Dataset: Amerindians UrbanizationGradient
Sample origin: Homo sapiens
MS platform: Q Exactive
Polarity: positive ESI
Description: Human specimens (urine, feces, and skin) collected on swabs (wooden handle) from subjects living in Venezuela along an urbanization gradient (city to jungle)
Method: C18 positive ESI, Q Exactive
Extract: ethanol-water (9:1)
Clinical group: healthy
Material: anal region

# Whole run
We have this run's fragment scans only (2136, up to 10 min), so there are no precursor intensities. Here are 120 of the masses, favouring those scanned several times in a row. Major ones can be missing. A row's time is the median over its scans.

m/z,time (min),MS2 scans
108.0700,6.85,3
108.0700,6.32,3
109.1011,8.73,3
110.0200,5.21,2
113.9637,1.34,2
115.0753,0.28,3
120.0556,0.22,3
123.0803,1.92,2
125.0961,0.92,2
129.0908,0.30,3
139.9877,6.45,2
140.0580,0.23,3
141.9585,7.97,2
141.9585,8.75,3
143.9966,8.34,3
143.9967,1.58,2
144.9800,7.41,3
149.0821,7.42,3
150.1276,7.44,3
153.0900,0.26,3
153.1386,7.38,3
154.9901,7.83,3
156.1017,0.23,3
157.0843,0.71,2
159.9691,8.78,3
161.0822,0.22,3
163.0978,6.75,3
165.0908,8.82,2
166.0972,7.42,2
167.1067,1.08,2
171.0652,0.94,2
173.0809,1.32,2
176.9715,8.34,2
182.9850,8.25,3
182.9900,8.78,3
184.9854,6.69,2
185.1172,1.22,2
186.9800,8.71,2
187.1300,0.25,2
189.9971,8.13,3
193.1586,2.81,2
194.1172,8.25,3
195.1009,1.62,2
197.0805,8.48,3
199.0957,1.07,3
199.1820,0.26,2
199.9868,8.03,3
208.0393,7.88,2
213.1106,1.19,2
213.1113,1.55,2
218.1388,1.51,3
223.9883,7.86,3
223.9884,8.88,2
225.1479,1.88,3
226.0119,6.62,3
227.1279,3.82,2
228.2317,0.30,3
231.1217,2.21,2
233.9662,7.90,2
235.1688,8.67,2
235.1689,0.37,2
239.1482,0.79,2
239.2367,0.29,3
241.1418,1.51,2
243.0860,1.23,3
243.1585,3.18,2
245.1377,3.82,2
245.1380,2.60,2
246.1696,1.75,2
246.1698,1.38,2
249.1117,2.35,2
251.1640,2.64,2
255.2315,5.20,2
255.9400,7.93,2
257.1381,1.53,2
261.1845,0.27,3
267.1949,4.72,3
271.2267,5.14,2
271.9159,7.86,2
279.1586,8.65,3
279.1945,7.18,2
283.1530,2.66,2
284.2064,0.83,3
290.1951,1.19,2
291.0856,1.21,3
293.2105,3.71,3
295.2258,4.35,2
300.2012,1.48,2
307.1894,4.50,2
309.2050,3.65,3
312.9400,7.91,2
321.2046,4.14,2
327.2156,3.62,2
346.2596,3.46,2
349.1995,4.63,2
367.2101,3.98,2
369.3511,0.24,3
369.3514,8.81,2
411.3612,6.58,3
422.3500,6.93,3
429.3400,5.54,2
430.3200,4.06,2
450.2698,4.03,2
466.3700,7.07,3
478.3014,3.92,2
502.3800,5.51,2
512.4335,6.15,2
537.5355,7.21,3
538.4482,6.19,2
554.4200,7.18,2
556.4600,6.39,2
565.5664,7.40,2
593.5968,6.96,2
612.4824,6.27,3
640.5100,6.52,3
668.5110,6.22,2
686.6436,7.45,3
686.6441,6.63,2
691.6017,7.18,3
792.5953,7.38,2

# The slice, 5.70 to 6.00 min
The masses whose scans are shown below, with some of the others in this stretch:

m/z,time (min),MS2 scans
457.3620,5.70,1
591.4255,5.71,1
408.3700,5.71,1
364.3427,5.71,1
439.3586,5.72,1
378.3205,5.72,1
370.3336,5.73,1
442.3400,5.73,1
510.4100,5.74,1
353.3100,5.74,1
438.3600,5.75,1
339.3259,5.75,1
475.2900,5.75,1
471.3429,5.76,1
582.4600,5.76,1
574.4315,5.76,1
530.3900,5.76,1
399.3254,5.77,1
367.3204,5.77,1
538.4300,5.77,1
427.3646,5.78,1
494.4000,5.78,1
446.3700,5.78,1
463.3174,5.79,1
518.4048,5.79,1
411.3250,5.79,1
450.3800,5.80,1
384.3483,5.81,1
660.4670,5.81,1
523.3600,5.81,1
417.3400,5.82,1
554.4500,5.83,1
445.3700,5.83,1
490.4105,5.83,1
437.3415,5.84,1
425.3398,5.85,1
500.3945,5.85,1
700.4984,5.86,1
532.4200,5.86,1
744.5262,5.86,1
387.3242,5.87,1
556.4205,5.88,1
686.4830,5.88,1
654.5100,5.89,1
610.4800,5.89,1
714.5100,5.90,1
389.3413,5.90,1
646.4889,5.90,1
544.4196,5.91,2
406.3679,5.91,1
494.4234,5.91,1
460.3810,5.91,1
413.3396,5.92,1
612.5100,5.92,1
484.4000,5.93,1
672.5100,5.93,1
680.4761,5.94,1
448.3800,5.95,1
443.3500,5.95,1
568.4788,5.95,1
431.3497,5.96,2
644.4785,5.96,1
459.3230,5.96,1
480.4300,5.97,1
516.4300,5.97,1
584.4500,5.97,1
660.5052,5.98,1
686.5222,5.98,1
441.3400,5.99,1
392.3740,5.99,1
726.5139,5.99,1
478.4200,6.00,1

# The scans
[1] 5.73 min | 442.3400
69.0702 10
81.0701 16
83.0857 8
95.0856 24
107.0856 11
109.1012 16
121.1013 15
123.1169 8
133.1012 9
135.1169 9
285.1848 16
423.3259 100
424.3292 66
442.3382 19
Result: Best ion formula, uncertain: C29H45O3+. What was isolated is the M+1 isotope of that ion.

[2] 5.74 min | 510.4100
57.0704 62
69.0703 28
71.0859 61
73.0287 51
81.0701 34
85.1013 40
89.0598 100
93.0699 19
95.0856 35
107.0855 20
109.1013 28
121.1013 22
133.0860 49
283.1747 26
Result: By mass alone: 109.1013 C8H13+, 107.0855 C8H11+, 95.0856 C7H11+, 93.0699 C7H9+, 89.0598 C4H9O2+, 85.1013 C6H13+, 81.0701 C6H9+, 73.0287 C3H5O2+, 71.0859 C5H11+, 69.0703 C5H9+, 57.0704 C4H9+. Often a marker: 89.0598 (polyethylene glycol unit); isomers are possible.

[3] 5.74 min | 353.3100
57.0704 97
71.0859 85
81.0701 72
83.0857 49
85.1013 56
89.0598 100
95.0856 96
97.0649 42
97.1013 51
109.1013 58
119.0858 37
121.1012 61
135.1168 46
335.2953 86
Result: By mass alone: 135.1168 C10H15+, 119.0858 C9H11+, 109.1013 C8H13+, 97.1013 C7H13+, 97.0649 C6H9O+, 95.0856 C7H11+, 89.0598 C4H9O2+, 85.1013 C6H13+, 83.0857 C6H11+, 81.0701 C6H9+, 71.0859 C5H11+, 57.0704 C4H9+. Often a marker: 89.0598 (polyethylene glycol unit); isomers are possible.

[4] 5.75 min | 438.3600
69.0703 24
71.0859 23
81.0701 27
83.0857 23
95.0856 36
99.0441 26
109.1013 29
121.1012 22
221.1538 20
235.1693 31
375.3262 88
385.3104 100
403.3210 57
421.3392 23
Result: Ion C26H48NO4+, likely [M+NH4]+ of C26H44O4; structure open. This scan alone may not settle the call.
Peaks: 69.0703 = C5H9+; 71.0859 = C5H11+; 81.0701 = C6H9+; 83.0857 = C6H11+; 95.0856 = C7H11+; 99.0441 = C5H7O2+; 109.1013 = C8H13+; 221.1538 = C14H21O2+; 235.1693 = C15H23O2+; 375.3262 = C25H43O2+ (CH5NO2 lost); 385.3104 = C26H41O2+ (2 H2O + NH3 lost); 403.3210 = C26H43O3+ (H2O + NH3 lost)

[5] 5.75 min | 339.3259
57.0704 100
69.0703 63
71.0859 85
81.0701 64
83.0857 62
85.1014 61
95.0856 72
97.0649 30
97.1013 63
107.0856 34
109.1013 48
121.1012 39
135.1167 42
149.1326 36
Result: Ion C22H43O2+, likely [M+H-H2O]+ of C22H44O3; structure open.
Peaks: 57.0704 = C4H9+; 69.0703 = C5H9+; 71.0859 = C5H11+; 81.0701 = C6H9+; 83.0857 = C6H11+; 85.1014 = C6H13+; 95.0856 = C7H11+; 97.0649 = C6H9O+; 97.1013 = C7H13+; 107.0856 = C8H11+; 109.1013 = C8H13+; 135.1167 = C10H15+; 149.1326 = C11H17+

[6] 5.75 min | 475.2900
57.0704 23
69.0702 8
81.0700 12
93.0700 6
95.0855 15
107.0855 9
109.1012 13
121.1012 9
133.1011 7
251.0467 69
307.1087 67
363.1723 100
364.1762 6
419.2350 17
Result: By mass alone: 109.1012 C8H13+, 107.0855 C8H11+, 95.0855 C7H11+, 93.0700 C7H9+, 81.0700 C6H9+, 69.0702 C5H9+, 57.0704 C4H9+.

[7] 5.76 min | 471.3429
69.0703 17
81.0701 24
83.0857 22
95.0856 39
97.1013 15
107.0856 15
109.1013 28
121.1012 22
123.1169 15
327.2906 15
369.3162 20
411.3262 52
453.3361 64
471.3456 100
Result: Formula candidates: C28H48NaO4+, score 0.16. By mass alone: 123.1169 C9H15+, 109.1013 C8H13+, 107.0856 C8H11+, 97.1013 C7H13+, 95.0856 C7H11+, 83.0857 C6H11+, 81.0701 C6H9+, 69.0703 C5H9+.

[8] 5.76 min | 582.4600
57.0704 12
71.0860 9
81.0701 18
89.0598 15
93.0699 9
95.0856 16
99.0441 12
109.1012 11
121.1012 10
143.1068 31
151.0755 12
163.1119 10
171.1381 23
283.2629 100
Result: [M+NH4]+ of C30H60O9; a weak lead is CCCCCCCCCCCCCCCC(=O)OCCOCCOCCOCCOCCOCCOCCO or something close to it. This scan alone may not settle the call.
Peaks: 57.0704 = C4H9+; 71.0860 = C5H11+; 81.0701 = C6H9+; 89.0598 = C4H9O2+; 93.0699 = C7H9+; 95.0856 = C7H11+; 99.0441 = C5H7O2+; 109.1012 = C8H13+; 143.1068 = C8H15O2+; 151.0755 = C9H11O2+; 163.1119 = C11H15O+; 171.1381 = C10H19O2+; 283.2629 = C18H35O2+

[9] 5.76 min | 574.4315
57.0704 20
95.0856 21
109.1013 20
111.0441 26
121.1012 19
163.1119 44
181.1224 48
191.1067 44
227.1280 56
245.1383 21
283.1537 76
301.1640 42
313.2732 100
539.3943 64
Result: Best ion formula, uncertain: C31H60NO8+.
Peaks: 57.0704 = C4H9+; 95.0856 = C7H11+; 109.1013 = C8H13+; 111.0441 = C6H7O2+; 163.1119 = C11H15O+; 181.1224 = C11H17O2+; 191.1067 = C12H15O2+; 227.1280 = C12H19O4+; 245.1383 = C12H21O5+; 283.1537 = C15H23O5+; 301.1640 = C15H25O6+; 313.2732 = C19H37O3+; 539.3943 = C31H55O7+ (H2O + NH3 lost)

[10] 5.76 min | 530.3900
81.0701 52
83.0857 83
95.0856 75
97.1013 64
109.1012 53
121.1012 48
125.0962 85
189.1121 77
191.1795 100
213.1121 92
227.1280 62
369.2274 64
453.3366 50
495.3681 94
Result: By mass alone: 109.1012 C8H13+, 97.1013 C7H13+, 95.0856 C7H11+, 83.0857 C6H11+, 81.0701 C6H9+.

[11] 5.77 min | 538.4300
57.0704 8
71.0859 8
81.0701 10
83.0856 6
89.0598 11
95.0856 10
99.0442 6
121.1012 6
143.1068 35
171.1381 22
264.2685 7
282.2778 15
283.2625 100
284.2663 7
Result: Ion C28H60NO8+, likely [M+NH4]+ of C28H56O8; structure open. This scan alone may not settle the call.
Peaks: 57.0704 = C4H9+; 71.0859 = C5H11+; 81.0701 = C6H9+; 83.0856 = C6H11+; 95.0856 = C7H11+; 99.0442 = C5H7O2+; 143.1068 = C8H15O2+; 171.1381 = C10H19O2+; 264.2685 = C18H34N+; 282.2778 = C18H36NO+; 283.2625 = C18H35O2+

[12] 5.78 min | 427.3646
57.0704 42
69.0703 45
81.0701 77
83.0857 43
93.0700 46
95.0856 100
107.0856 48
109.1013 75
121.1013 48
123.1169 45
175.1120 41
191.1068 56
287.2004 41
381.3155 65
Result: Formula candidates: C23H47N4O3+, score 0.82. If right, neutral C23H46N4O3, [M+H]+. Under C23H47N4O3+: assigned ions: 191.1068 C12H15O2+, 175.1120 C12H15O+, 123.1169 C9H15+, 109.1013 C8H13+, 107.0856 C8H11+, 95.0856 C7H11+, 93.0700 C7H9+, 83.0857 C6H11+, 81.0701 C6H9+, 69.0703 C5H9+, 57.0704 C4H9+.

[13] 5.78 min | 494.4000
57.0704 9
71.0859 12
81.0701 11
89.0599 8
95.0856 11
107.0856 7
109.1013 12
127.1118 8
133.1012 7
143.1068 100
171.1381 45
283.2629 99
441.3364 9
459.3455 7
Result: Formula candidates: C33H52NO2+, score 0.77. Under C33H52NO2+: assigned ions: 283.2629 C18H35O2+, 171.1381 C10H19O2+, 143.1068 C8H15O2+, 127.1118 C8H15O+, 109.1013 C8H13+, 107.0856 C8H11+, 95.0856 C7H11+, 81.0701 C6H9+, 71.0859 C5H11+, 57.0704 C4H9+.

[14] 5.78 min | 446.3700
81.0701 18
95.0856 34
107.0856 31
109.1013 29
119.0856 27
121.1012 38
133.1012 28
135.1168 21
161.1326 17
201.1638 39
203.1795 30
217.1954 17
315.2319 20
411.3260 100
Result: Best ion formula, uncertain: C29H49O3+. What was isolated is the M+1 isotope of that ion.

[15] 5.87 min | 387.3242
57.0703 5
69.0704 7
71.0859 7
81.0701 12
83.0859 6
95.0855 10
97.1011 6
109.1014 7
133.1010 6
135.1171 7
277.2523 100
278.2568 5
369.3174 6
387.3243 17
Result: The ion is best explained as C26H43O2+.
Peaks: 57.0703 = C4H9+; 69.0704 = C5H9+; 71.0859 = C5H11+; 81.0701 = C6H9+; 83.0859 = C6H11+; 95.0855 = C7H11+; 97.1011 = C7H13+; 109.1014 = C8H13+; 135.1171 = C10H15+; 277.2523 = C19H33O+; 387.3243 = precursor

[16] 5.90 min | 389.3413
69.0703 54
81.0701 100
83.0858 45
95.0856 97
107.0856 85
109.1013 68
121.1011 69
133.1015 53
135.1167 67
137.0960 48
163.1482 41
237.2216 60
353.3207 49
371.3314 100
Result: Ion formula C26H45O2+; adduct and structure open.
Peaks: 69.0703 = C5H9+; 81.0701 = C6H9+; 83.0858 = C6H11+; 95.0856 = C7H11+; 107.0856 = C8H11+; 109.1013 = C8H13+; 135.1167 = C10H15+; 137.0960 = C9H13O+; 163.1482 = C12H19+; 237.2216 = C16H29O+; 353.3207 = C26H41+ (2 H2O lost); 371.3314 = C26H43O+ (H2O lost)

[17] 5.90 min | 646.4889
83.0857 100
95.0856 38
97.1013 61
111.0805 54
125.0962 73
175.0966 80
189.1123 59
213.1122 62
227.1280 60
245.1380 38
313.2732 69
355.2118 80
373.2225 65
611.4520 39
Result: Best ion formula, uncertain: C35H68NO9+.
Peaks: 83.0857 = C6H11+; 95.0856 = C7H11+; 97.1013 = C7H13+; 111.0805 = C7H11O+; 175.0966 = C8H15O4+; 189.1123 = C9H17O4+; 213.1122 = C11H17O4+; 227.1280 = C12H19O4+; 245.1380 = C12H21O5+; 313.2732 = C19H37O3+; 355.2118 = C19H31O6+; 373.2225 = C19H33O7+; 611.4520 = C35H63O8+ (H2O + NH3 lost)

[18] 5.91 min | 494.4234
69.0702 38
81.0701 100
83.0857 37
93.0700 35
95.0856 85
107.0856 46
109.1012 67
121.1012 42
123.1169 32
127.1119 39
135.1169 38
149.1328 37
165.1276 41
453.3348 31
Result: Best ion formula, uncertain: C30H56NO4+.
Peaks: 69.0702 = C5H9+; 81.0701 = C6H9+; 83.0857 = C6H11+; 93.0700 = C7H9+; 95.0856 = C7H11+; 107.0856 = C8H11+; 109.1012 = C8H13+; 123.1169 = C9H15+; 127.1119 = C8H15O+; 135.1169 = C10H15+; 149.1328 = C11H17+; 165.1276 = C11H17O+
Structure candidates for C30H52O4 [M+NH4]+, most likely first: CC(C)=CCCC(C)=CCCC(C)=CCCC(O)C1(C)CCC(C2(C)CCC(C(C)(C)O)O2)O1: 8%; CC(C)=CCCC(C)=CCCC(C)(O)C1CCC(C2(C)CCC(C(C)(O)CCC=C(C)C)O2)O1: 7%; something else: 85%

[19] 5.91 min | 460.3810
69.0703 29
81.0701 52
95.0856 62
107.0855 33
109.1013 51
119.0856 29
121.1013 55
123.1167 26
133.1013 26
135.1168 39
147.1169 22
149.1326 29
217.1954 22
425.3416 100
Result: Best ion formula, uncertain: C29H50NO3+.
Peaks: 69.0703 = C5H9+; 81.0701 = C6H9+; 95.0856 = C7H11+; 107.0855 = C8H11+; 109.1013 = C8H13+; 119.0856 = C9H11+; 123.1167 = C9H15+; 135.1168 = C10H15+; 147.1169 = C11H15+; 149.1326 = C11H17+; 217.1954 = C16H25+; 425.3416 = C29H45O2+ (H2O + NH3 lost)

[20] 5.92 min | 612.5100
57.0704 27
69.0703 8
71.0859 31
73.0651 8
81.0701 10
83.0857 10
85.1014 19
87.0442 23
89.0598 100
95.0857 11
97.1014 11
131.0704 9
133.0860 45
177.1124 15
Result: By mass alone: 131.0704 C6H11O3+, 97.1014 C7H13+, 95.0857 C7H11+, 89.0598 C4H9O2+, 87.0442 C4H7O2+, 85.1014 C6H13+, 83.0857 C6H11+, 81.0701 C6H9+, 73.0651 C4H9O+, 71.0859 C5H11+, 69.0703 C5H9+, 57.0704 C4H9+. Often a marker: 89.0598 (polyethylene glycol unit); isomers are possible.

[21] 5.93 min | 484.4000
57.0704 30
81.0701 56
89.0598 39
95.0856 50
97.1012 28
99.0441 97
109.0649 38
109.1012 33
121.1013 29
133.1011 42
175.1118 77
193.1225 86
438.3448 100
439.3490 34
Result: Ion C28H54NO5+, likely [M+NH4]+ of C28H50O5; structure open.
Peaks: 57.0704 = C4H9+; 81.0701 = C6H9+; 95.0856 = C7H11+; 97.1012 = C7H13+; 99.0441 = C5H7O2+; 109.0649 = C7H9O+; 109.1012 = C8H13+; 175.1118 = C12H15O+; 193.1225 = C12H17O2+

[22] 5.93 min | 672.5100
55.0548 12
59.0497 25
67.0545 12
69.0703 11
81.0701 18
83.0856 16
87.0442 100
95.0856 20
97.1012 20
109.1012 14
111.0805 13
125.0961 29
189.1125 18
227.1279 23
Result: By mass alone: 111.0805 C7H11O+, 109.1012 C8H13+, 97.1012 C7H13+, 95.0856 C7H11+, 87.0442 C4H7O2+, 83.0856 C6H11+, 81.0701 C6H9+, 69.0703 C5H9+, 67.0545 C5H7+, 59.0497 C3H7O+, 55.0548 C4H7+.

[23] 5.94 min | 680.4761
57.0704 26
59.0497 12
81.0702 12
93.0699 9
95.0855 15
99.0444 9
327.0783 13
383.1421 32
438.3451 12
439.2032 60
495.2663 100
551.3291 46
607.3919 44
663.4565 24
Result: Likely Tris(2,4-di-tert-butylphenyl)phosphate, CC(C)(C)c1ccc(OP(=O)(Oc2ccc(C(C)(C)C)cc2C(C)(C)C)Oc2ccc(C(C)(C)C)cc2C(C)(C)C)c(C(C)(C)C)c1 (C42H63O4P, [M+NH4]+).
Peaks: 57.0704 = C4H9+ from *C(C)(C)C; 59.0497 = C3H7O+; 81.0702 = C6H9+; 93.0699 = C7H9+; 95.0855 = C7H11+; 327.0783 = C18H16O4P+; 383.1421 = C22H24O4P+; 439.2032 = C26H32O4P+; 495.2663 = C30H40O4P+; 551.3291 = C34H48O4P+; 607.3919 = C38H56O4P+ (C4H11N lost); 663.4565 = C42H64O4P+ (NH3 lost)
Structure candidates for C42H63O4P [M+NH4]+, most likely first: Tris(2,4-di-tert-butylphenyl)phosphate, CC(C)(C)c1ccc(OP(=O)(Oc2ccc(C(C)(C)C)cc2C(C)(C)C)Oc2ccc(C(C)(C)C)cc2C(C)(C)C)c(C(C)(C)C)c1: 80%; something else: 20%

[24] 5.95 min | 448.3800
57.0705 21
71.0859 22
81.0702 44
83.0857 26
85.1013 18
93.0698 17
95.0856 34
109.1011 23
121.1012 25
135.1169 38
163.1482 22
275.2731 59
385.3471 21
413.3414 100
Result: Best ion formula, uncertain: C28H50NO3+.
Peaks: 57.0705 = C4H9+; 71.0859 = C5H11+; 81.0702 = C6H9+; 83.0857 = C6H11+; 85.1013 = C6H13+; 93.0698 = C7H9+; 95.0856 = C7H11+; 109.1011 = C8H13+; 135.1169 = C10H15+; 163.1482 = C12H19+; 275.2731 = C20H35+; 385.3471 = C27H45O+ (CH5NO2 lost); 413.3414 = C28H45O2+ (H2O + NH3 lost)

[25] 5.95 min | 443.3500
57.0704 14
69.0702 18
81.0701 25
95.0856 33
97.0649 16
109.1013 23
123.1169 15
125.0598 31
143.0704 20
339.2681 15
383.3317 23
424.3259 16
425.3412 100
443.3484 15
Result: Best ion formula, uncertain: C29H47O3+. This scan alone may not settle the call.
Peaks: 57.0704 = C4H9+; 69.0702 = C5H9+; 81.0701 = C6H9+; 95.0856 = C7H11+; 97.0649 = C6H9O+; 109.1013 = C8H13+; 123.1169 = C9H15+; 125.0598 = C7H9O2+; 143.0704 = C7H11O3+; 339.2681 = C24H35O+; 383.3317 = C27H43O+ (C2H4O2 lost); 425.3412 = C29H45O2+ (H2O lost); 443.3484 = precursor

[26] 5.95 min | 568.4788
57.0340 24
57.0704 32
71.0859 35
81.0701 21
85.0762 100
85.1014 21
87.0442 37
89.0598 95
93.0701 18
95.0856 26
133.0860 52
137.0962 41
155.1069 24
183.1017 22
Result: Best ion formula, uncertain: C30H66NO8+.
Peaks: 57.0340 = C3H5O+; 57.0704 = C4H9+; 71.0859 = C5H11+; 81.0701 = C6H9+; 85.1014 = C6H13+; 87.0442 = C4H7O2+; 93.0701 = C7H9+; 95.0856 = C7H11+; 137.0962 = C9H13O+; 155.1069 = C9H15O2+; 183.1017 = C10H15O3+

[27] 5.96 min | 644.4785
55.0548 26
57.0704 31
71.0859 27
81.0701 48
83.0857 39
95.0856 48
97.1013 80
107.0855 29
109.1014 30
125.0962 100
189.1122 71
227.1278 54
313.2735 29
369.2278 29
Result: By mass alone: 109.1014 C8H13+, 107.0855 C8H11+, 97.1013 C7H13+, 95.0856 C7H11+, 83.0857 C6H11+, 81.0701 C6H9+, 71.0859 C5H11+, 57.0704 C4H9+, 55.0548 C4H7+.

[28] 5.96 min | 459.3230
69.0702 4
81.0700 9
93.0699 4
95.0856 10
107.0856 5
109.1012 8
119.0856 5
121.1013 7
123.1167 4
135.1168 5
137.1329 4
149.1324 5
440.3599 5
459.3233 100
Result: Best ion formula, uncertain: C30H44NaO2+. This ion alone may not settle the call.
Peaks: 69.0702 = C5H9+; 81.0700 = C6H9+; 93.0699 = C7H9+; 95.0856 = C7H11+; 107.0856 = C8H11+; 109.1012 = C8H13+; 119.0856 = C9H11+; 123.1167 = C9H15+; 135.1168 = C10H15+; 137.1329 = C10H17+; 149.1324 = C11H17+; 459.3233 = precursor

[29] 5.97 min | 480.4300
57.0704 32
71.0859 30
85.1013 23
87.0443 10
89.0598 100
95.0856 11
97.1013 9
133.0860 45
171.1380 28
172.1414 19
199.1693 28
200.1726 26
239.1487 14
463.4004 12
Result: By mass alone: 97.1013 C7H13+, 95.0856 C7H11+, 89.0598 C4H9O2+, 87.0443 C4H7O2+, 85.1013 C6H13+, 71.0859 C5H11+, 57.0704 C4H9+. Often a marker: 89.0598 (polyethylene glycol unit); isomers are possible.

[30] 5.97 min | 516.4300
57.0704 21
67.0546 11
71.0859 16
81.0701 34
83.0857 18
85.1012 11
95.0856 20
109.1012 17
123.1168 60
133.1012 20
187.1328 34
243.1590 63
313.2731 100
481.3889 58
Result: By mass alone: 123.1168 C9H15+, 109.1012 C8H13+, 95.0856 C7H11+, 85.1012 C6H13+, 83.0857 C6H11+, 81.0701 C6H9+, 71.0859 C5H11+, 67.0546 C5H7+, 57.0704 C4H9+.

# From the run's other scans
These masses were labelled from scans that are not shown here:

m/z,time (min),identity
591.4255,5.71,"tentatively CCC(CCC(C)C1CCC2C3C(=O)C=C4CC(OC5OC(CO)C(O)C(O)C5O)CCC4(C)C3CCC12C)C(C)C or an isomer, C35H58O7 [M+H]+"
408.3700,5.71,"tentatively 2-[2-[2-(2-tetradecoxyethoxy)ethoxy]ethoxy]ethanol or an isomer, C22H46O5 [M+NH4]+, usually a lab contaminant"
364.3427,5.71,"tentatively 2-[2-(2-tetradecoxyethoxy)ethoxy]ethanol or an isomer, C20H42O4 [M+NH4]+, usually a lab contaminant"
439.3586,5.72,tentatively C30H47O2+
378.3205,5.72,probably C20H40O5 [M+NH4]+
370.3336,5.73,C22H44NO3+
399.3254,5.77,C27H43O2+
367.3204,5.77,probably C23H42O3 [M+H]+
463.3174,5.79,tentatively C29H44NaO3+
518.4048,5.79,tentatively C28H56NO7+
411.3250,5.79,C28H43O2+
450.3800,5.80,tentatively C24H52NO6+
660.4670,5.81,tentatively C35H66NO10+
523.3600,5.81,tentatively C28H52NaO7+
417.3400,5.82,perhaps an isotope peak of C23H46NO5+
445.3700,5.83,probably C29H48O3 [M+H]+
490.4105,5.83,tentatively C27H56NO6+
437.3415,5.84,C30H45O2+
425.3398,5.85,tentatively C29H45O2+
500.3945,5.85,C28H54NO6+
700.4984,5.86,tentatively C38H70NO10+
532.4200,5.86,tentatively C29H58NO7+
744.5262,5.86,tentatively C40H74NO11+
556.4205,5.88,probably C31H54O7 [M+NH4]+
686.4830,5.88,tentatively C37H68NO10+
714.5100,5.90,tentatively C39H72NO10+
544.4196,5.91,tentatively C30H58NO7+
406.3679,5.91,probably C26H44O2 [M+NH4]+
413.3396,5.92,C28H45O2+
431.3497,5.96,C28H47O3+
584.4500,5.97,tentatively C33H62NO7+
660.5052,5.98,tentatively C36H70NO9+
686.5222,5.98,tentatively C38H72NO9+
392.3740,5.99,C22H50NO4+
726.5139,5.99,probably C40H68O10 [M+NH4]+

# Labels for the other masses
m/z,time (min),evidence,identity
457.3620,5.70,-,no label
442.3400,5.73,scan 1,perhaps an isotope peak of C29H45O3+
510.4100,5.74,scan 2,no label
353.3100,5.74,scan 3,no label
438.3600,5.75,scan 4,probably C26H44O4 [M+NH4]+
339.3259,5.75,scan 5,probably C22H44O3 [M+H-H2O]+
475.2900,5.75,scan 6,no label
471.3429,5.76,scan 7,no label
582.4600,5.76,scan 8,"tentatively CCCCCCCCCCCCCCCC(=O)OCCOCCOCCOCCOCCOCCOCCO or an isomer, C30H60O9 [M+NH4]+, usually a lab contaminant"
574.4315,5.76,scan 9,tentatively C31H60NO8+
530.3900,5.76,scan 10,no label
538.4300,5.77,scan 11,probably C28H56O8 [M+NH4]+
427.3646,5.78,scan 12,no label
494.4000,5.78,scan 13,no label
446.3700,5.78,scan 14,perhaps an isotope peak of C29H49O3+
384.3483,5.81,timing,probably [M+NH4]+ of the molecule that gives 367.3204 (C23H42O3)
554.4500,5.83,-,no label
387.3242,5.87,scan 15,C26H43O2+
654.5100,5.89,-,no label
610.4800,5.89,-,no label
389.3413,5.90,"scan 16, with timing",probably [M+H]+ of the molecule that gives 406.3679 (C26H44O2)
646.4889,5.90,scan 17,tentatively C35H68NO9+
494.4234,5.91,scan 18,tentatively C30H56NO4+
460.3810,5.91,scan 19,tentatively C29H50NO3+
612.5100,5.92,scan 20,no label
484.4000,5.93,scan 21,probably C28H50O5 [M+NH4]+
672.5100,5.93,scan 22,no label
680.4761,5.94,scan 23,"likely Tris(2,4-di-tert-butylphenyl)phosphate, C42H63O4P [M+NH4]+, usually a lab contaminant"
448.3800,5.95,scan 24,tentatively C28H50NO3+
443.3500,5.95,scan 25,tentatively C29H47O3+
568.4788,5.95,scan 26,tentatively C30H66NO8+
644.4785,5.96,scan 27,no label
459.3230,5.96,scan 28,tentatively C30H44NaO2+
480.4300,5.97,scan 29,no label
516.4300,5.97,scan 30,no label
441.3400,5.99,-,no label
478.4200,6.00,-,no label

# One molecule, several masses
- At 5.77 min, 2 masses probably come from one molecule, C23H42O3: 367.3204 [M+H]+ and 384.3483 [M+NH4]+.
- At 5.91 min, 2 masses probably come from one molecule, C26H44O2: 406.3679 [M+NH4]+ and 389.3413 [M+H]+.